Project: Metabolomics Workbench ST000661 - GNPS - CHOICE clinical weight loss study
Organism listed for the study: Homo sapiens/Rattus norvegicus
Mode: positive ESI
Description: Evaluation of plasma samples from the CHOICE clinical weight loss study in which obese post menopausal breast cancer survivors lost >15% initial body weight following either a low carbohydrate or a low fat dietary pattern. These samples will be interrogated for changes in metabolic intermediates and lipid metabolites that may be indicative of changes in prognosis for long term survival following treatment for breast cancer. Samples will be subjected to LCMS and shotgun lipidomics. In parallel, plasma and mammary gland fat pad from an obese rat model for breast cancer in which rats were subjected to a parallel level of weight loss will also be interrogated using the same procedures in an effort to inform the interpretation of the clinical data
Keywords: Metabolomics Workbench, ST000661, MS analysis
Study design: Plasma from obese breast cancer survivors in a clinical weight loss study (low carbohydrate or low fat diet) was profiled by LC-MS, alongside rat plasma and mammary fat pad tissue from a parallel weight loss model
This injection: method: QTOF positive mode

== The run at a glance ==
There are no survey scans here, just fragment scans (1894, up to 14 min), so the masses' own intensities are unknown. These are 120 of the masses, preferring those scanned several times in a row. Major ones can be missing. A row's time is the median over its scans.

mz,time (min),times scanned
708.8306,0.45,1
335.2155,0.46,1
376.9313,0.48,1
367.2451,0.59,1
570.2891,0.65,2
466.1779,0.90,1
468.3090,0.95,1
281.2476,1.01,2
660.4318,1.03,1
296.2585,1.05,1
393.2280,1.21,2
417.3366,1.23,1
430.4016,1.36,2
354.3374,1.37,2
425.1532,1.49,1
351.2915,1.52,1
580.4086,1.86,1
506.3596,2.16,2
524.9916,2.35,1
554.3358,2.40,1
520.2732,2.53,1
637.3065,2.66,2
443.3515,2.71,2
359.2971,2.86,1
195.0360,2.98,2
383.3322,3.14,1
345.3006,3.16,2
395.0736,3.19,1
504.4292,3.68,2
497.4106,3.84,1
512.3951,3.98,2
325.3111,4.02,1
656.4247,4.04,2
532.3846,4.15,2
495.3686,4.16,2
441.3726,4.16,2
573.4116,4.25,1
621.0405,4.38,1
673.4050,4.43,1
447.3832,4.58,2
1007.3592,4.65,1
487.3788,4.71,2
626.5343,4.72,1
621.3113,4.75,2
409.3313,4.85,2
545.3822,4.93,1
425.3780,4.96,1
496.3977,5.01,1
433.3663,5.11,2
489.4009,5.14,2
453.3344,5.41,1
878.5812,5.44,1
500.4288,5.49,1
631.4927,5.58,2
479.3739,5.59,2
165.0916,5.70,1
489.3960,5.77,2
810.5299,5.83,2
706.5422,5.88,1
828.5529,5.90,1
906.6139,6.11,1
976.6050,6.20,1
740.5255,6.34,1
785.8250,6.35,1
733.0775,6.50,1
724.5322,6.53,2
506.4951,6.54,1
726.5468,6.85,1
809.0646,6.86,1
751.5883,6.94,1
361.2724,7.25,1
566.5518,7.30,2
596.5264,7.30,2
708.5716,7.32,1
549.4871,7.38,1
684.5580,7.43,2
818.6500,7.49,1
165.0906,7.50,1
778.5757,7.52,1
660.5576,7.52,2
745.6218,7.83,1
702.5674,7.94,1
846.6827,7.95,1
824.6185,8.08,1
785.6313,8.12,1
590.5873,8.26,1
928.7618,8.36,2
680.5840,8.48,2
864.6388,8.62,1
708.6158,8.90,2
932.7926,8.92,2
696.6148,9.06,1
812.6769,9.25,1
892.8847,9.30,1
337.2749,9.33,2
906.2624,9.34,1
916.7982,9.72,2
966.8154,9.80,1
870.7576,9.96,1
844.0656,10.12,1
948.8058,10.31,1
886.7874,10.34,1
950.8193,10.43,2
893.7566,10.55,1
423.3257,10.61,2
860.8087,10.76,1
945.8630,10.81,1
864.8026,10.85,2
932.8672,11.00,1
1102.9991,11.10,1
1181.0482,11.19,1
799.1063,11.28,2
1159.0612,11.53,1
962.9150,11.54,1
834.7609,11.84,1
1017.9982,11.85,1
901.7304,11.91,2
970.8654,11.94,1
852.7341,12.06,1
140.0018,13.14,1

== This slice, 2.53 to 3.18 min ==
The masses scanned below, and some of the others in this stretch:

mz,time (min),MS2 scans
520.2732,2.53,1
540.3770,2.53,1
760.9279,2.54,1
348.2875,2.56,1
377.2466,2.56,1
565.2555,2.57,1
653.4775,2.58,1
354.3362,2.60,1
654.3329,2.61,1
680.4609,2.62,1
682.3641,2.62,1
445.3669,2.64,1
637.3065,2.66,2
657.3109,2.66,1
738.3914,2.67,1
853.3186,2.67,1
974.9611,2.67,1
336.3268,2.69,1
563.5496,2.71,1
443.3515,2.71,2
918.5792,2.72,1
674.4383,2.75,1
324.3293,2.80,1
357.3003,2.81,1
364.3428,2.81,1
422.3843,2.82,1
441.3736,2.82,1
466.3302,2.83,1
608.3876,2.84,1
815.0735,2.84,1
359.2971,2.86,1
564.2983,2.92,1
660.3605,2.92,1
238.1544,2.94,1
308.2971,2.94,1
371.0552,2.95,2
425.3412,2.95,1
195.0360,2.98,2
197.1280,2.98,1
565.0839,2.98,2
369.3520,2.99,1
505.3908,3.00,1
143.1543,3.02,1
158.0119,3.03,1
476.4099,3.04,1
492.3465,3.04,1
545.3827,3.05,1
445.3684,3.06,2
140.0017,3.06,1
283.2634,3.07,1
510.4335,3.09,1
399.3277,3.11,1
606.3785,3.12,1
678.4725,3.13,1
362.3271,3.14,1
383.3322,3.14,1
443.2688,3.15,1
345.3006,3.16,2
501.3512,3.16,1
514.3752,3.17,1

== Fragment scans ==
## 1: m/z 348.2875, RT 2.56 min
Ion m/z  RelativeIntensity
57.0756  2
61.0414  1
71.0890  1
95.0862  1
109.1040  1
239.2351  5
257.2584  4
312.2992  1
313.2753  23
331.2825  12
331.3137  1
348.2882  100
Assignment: A weak lead: NAE 18:1, C20H39NO2, [M+Na]+. Another ion of the same compound would help confirm this. Confidence 0.53.
Assigned peaks: m/z 95.0862 C7H11+; m/z 348.2882 C20H39NNaO2+ precursor

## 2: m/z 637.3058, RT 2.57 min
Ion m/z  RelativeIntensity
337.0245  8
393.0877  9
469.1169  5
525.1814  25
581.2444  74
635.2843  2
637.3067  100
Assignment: Ion formula probably C33H51O8P2+. Another ion of the same compound would help confirm this. Confidence 0.73.
Assigned peaks: m/z 393.0877 C15H23O8P2+; m/z 469.1169 C21H27O8P2+ loss of C12H24; m/z 525.1814 C25H35O8P2+ loss of C8H16; m/z 581.2444 C29H43O8P2+ loss of C4H8; m/z 637.3067 C33H51O8P2+ precursor

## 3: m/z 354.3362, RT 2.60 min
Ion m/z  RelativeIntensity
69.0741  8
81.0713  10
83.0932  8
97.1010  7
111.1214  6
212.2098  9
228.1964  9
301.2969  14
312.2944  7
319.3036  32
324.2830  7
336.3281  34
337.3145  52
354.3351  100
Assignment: Ion formula probably C22H44NO2+. This scan alone may not settle the call.

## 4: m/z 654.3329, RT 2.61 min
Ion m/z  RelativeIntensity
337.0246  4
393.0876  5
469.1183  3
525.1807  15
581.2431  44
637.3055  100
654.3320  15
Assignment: [M+NH4]+ of C33H50O8P2; best candidate, uncertain: CC(C)(C)c1ccc(OP2(=O)OCC3(CO2)COP(=O)(Oc2ccc(C(C)(C)C)cc2C(C)(C)C)OC3)c(C(C)(C)C)c1. Confidence 0.63.
Chance of each structure for C33H50O8P2 [M+NH4]+: CC(C)(C)c1ccc(OP2(=O)OCC3(CO2)COP(=O)(Oc2ccc(C(C)(C)C)cc2C(C)(C)C)OC3)c(C(C)(C)C)c1: 63%; other: 37%
Assigned peaks: m/z 393.0876 C15H23O8P2+; m/z 525.1807 C25H35O8P2+ loss of C8H19N; m/z 581.2431 C29H43O8P2+ loss of C4H11N; m/z 637.3055 C33H51O8P2+ loss of NH3; m/z 654.3320 C33H54NO8P2+ precursor

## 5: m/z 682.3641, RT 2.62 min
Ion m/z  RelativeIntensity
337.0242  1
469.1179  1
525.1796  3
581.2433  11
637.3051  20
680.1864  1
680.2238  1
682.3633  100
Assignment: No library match. Candidate ion formulas, none certain: C31H56NO15+ 0.19. Losses from the precursor: C2H7N to 637.3051.

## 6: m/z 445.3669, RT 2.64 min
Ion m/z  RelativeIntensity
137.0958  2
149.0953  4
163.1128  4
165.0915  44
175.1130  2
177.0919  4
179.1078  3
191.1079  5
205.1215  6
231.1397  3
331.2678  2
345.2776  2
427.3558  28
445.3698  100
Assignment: Likely formula C29H48O3 ([M+H]+, ion C29H49O3+). Confidence 0.71. Likely class: Prenol lipids.
Chance of each structure for C29H48O3 [M+H]+: Cc1c(C)c2c(c(C)c1O)CC(=O)C(C)(CCCC(C)CCCC(C)CCCC(C)C)O2: 9%; Cc1c(C)c2c(c(C)c1O)CCC(C)(CCCC(C)CCCC(C)CCCC1(C)CO1)O2 (in silico): 7%; Cc1c(C)c2c(c(C)c1O)CCC(C)(CCCC(C)CCCC(C)CCC1OC1(C)C)O2 (in silico): 3%; other: 81%
Assigned peaks: m/z 137.0958 C9H13O+; m/z 163.1128 C11H15O+; m/z 165.0915 C10H13O2+; m/z 175.1130 C12H15O+; m/z 177.0919 C11H13O2+; m/z 179.1078 C11H15O2+; m/z 191.1079 C12H15O2+; m/z 205.1215 C13H17O2+; m/z 231.1397 C15H19O2+; m/z 345.2776 C23H37O2+ loss of C6H12O; m/z 427.3558 C29H47O2+ loss of H2O; m/z 445.3698 C29H49O3+ precursor

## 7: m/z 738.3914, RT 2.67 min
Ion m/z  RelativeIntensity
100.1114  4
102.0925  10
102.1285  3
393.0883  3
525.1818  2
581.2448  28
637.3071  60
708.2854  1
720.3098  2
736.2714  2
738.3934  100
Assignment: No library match. Candidate ion formulas, none certain: C34H60NO16+ 0.10. Low-mass fragments fit 102.0925 C5H12NO+, 100.1114 C6H14N+.

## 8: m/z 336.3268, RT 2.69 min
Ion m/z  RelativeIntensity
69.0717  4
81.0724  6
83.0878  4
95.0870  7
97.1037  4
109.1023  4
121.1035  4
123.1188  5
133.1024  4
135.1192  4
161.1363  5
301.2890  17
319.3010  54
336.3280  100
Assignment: Composition C22H42NO+; not identified further. This scan alone may not settle the call. Confidence 0.95.
Assigned peaks: m/z 109.1023 C8H13+; m/z 133.1024 C10H13+; m/z 301.2890 C22H37+ loss of H2O + NH3; m/z 319.3010 C22H39O+ loss of NH3; m/z 336.3280 C22H42NO+ precursor

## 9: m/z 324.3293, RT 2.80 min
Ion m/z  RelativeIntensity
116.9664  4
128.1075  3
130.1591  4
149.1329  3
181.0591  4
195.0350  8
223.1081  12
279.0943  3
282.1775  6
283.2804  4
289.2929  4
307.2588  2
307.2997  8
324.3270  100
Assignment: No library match. No confident formula. Losses from the precursor: H2O + NH3 to 289.2929.

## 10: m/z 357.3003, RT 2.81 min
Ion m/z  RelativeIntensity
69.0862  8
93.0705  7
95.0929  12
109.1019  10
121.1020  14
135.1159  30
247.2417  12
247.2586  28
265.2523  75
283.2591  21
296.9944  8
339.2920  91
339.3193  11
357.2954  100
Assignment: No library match. No confident formula. Low-mass fragments fit 121.1020 C9H13+, 109.1019 C8H13+, 93.0705 C7H9+.

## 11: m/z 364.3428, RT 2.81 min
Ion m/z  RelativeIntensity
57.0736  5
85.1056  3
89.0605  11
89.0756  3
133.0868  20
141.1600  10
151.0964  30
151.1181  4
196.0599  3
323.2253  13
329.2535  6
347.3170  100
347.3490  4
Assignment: [M+NH4]+ of C20H42O4; a weak lead is 2-[2-(2-tetradecoxyethoxy)ethoxy]ethanol, CCCCCCCCCCCCCCOCCOCCOCCO or something close to it. Confidence 0.52.
Chance of each structure for C20H42O4 [M+NH4]+: 2-[2-(2-tetradecoxyethoxy)ethoxy]ethanol, CCCCCCCCCCCCCCOCCOCCOCCO: 39%; other: 61%
Assigned peaks: m/z 151.0964 C6H15O4+; m/z 347.3170 C20H43O4+ loss of NH3

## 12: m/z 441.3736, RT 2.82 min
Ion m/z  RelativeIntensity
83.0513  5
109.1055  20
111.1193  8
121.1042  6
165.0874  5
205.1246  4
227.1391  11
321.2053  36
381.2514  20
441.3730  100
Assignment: Ion formula probably C30H49O2+. This scan alone may not settle the call.

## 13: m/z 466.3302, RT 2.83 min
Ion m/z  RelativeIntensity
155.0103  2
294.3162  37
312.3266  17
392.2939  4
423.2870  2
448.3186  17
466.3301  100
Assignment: Likely formula C23H48NO6P ([M+H]+, ion C23H49NO6P+). Confidence 0.98. Likely class: Glycerophospholipids.
Assigned peaks: m/z 155.0103 C3H8O5P+; m/z 294.3162 C20H40N+ loss of C3H9O6P; m/z 312.3266 C20H42NO+ loss of C3H7O5P; m/z 392.2939 C20H43NO4P+ loss of C3H6O2; m/z 423.2870 C21H44O6P+ loss of C2H5N; m/z 448.3186 C23H47NO5P+ loss of H2O; m/z 466.3301 C23H49NO6P+ precursor

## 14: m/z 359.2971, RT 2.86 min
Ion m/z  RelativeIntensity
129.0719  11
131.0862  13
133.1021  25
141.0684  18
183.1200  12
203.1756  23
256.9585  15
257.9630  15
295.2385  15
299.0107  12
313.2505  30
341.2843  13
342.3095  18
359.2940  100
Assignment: Ion formula probably C24H39O2+.

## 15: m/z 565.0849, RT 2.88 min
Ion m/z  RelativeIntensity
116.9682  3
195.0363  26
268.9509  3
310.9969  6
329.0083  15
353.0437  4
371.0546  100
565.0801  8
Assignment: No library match. Candidate ion formulas, none certain: C16H27N2O16P2+ 0.21.

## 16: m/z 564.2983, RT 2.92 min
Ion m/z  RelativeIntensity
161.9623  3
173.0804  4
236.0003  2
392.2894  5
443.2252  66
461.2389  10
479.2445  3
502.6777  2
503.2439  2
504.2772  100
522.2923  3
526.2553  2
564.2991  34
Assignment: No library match. Candidate ion formulas, none certain: C28H47NNaO7S+ 0.26. Losses from the precursor: C2H4O2 to 504.2772.

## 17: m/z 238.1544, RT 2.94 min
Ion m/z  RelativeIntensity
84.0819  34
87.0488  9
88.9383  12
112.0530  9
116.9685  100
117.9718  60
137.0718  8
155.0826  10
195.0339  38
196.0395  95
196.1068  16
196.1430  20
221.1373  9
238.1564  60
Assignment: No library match. No confident formula. Losses from the precursor: C2H2O to 196.1430, C3H6 to 196.1068. Low-mass fragments fit 84.0819 C5H10N+.

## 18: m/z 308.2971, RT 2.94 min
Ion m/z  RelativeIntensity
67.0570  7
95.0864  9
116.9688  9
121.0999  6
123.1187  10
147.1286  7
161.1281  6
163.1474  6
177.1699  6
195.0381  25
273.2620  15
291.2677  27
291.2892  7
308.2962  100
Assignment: Ion formula probably C20H38NO+.

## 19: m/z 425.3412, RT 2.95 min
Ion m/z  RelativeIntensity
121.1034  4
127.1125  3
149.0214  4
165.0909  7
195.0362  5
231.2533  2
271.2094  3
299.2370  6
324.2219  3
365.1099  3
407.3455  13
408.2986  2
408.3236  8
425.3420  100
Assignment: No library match. No confident formula. Low-mass fragments fit 127.1125 C8H15O+.

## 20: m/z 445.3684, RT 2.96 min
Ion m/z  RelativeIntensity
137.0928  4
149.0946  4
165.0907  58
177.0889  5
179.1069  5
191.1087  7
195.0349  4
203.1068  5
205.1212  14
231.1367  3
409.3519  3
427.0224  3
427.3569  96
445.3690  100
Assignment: Composition C29H49O3+; not identified further. Confidence 1.00. Likely class: Prenol lipids.
Chance of each structure for C29H48O3 [M+H]+: Cc1c(C)c2c(c(C)c1O)CCC(C)(CCCC(C)CCCC(C)CCCC(C)C=O)O2 (in silico): 9%; CC(C)=CCCC(C)CCCC(C)CCCC(C)(O)CCC1=C(C)C(=O)C(C)=C(C)C1=O: 3%; other: 88%
Assigned peaks: m/z 165.0907 C10H13O2+; m/z 179.1069 C11H15O2+; m/z 203.1068 C13H15O2+; m/z 427.3569 C29H47O2+ loss of H2O; m/z 445.3690 C29H49O3+ precursor

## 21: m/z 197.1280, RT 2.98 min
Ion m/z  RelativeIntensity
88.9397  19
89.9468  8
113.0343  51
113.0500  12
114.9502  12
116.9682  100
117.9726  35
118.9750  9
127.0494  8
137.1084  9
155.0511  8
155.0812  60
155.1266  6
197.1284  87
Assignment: Ion formula probably C10H17N2O2+. The call may need more than this one scan.

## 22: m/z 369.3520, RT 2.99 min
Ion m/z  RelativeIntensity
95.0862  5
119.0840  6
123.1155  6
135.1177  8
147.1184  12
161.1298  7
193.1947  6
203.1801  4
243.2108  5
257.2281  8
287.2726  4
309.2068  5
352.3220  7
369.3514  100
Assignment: Composition C27H45+; not identified further.

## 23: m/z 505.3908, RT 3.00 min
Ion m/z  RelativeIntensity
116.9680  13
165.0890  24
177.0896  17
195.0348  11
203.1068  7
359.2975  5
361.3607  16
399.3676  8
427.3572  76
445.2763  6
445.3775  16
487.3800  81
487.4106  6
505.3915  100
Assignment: Ion formula probably C31H53O5+. This scan alone may not settle the call. Confidence 0.71.
Assigned peaks: m/z 203.1068 C13H15O2+; m/z 359.2975 C24H39O2+ loss of C7H14O3; m/z 427.3572 C29H47O2+ loss of C2H6O3; m/z 487.3800 C31H51O4+ loss of H2O; m/z 505.3915 C31H53O5+ precursor

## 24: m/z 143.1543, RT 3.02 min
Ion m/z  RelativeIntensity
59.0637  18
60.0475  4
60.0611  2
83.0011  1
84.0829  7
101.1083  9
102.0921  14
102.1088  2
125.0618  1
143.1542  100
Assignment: Ion formula probably C8H19N2+. The call may need more than this one scan.

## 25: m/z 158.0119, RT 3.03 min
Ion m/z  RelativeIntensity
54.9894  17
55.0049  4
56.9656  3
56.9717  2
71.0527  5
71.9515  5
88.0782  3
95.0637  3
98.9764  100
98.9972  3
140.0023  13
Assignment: Likely inorganic or metal-containing ion. Confidence 0.80.

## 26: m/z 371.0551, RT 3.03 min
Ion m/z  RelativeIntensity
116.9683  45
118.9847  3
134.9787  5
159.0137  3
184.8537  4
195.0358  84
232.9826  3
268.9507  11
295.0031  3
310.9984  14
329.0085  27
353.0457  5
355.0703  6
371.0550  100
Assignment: Likely metal adduct ion. Confidence 0.78.

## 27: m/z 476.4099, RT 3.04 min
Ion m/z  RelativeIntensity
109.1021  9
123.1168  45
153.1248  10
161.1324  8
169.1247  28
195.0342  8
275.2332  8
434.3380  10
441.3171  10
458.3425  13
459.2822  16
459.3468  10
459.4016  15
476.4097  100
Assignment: Ion formula probably C30H54NO3+.

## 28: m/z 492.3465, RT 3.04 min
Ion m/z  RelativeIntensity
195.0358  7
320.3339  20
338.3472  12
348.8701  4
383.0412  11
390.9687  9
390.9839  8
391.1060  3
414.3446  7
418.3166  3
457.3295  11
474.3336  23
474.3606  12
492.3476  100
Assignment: Composition C25H51NO6P+; not identified further. This scan alone may not settle the call.

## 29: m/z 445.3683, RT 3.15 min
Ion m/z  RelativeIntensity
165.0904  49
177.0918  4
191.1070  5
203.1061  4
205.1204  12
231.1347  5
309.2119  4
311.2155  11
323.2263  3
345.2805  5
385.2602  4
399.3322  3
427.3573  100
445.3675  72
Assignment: Composition C29H49O3+; not identified further. Confidence 1.00.
Chance of each structure for C29H48O3 [M+H]+: Cc1c(C)c2c(c(C)c1O)CCC(C)(CCCC(C)CCCC(C)CCCC(C)C=O)O2 (in silico): 9%; CC(C)=CCCC(C)CCCC(C)CCCC(C)(O)CCC1=C(C)C(=O)C(C)=C(C)C1=O: 3%; other: 88%
Assigned peaks: m/z 165.0904 C10H13O2+; m/z 177.0918 C11H13O2+; m/z 191.1070 C12H15O2+; m/z 345.2805 C23H37O2+ loss of C6H12O; m/z 427.3573 C29H47O2+ loss of H2O; m/z 445.3675 C29H49O3+ precursor

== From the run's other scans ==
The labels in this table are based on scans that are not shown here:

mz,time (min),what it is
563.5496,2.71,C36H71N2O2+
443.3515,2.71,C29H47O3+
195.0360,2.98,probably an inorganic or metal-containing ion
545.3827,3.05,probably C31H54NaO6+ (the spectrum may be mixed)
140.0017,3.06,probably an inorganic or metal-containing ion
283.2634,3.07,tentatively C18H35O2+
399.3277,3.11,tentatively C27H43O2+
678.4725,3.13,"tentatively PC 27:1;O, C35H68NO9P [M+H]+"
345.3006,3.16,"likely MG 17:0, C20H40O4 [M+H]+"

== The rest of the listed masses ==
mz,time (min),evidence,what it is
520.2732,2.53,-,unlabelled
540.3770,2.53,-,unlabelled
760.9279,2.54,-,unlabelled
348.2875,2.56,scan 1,"tentatively NAE 18:1, C20H39NO2 [M+Na]+"
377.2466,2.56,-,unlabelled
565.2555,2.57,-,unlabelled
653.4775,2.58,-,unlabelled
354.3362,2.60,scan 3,tentatively C22H44NO2+
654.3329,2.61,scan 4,"tentatively CC(C)(C)c1ccc(OP2(=O)OCC3(CO2)COP(=O)(Oc2ccc(C(C)(C)C)cc2C(C)(C)C)OC3)c(C(C)(C)C)c1, C33H50O8P2 [M+NH4]+, usually a lab contaminant"
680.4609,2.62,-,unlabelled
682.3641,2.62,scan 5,unlabelled
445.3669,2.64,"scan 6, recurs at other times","probably C29H48O3 [M+H]+ (perhaps background, or a peak's tail)"
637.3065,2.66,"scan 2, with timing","probably [M+H]+ of the molecule that gives 654.3329 (C33H50O8P2), usually a lab contaminant"
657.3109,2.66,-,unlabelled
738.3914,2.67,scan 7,unlabelled
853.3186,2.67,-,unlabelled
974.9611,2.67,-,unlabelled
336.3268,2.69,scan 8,probably C22H42NO+
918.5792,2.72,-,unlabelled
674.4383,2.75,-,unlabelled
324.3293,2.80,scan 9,unlabelled
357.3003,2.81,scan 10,unlabelled
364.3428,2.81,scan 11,"tentatively 2-[2-(2-tetradecoxyethoxy)ethoxy]ethanol or an isomer, C20H42O4 [M+NH4]+, usually a lab contaminant"
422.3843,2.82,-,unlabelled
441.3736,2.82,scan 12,tentatively C30H49O2+
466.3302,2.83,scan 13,probably C23H48NO6P [M+H]+
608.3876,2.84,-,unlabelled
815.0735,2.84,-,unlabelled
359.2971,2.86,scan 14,tentatively C24H39O2+
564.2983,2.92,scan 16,unlabelled
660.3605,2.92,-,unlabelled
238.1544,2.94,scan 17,unlabelled
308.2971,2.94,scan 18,tentatively C20H38NO+
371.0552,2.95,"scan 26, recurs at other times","probably a metal adduct ion (perhaps background, or a peak's tail)"
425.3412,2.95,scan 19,unlabelled
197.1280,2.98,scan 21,tentatively C10H17N2O2+
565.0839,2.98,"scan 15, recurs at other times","unlabelled (perhaps background, or a peak's tail)"
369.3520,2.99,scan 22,probably C27H45+
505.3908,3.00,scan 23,tentatively C31H53O5+
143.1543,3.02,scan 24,tentatively C8H19N2+
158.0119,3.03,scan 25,probably an inorganic or metal-containing ion
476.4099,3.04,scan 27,tentatively C30H54NO3+
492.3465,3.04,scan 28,probably C25H51NO6P+
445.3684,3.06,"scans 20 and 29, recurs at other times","C29H49O3+ (perhaps background, or a peak's tail)"
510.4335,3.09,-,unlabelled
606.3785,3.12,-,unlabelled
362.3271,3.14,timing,probably [M+NH4]+ of the molecule that gives 345.3006 (likely MG 17:0)
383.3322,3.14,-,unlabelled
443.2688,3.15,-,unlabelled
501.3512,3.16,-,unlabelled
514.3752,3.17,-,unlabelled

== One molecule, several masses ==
- At 2.61 min, 2 masses probably come from one molecule, tentatively CC(C)(C)c1ccc(OP2(=O)OCC3(CO2)COP(=O)(Oc2ccc(C(C)(C)C)cc2C(C)(C)C)OC3)c(C(C)(C)C)c1 (C33H50O8P2), usually a lab contaminant: 654.3329 [M+NH4]+ and 637.3065 [M+H]+.
- At 3.16 min, 2 masses probably come from one molecule, likely MG 17:0 (C20H40O4): 345.3006 [M+H]+ and 362.3271 [M+NH4]+.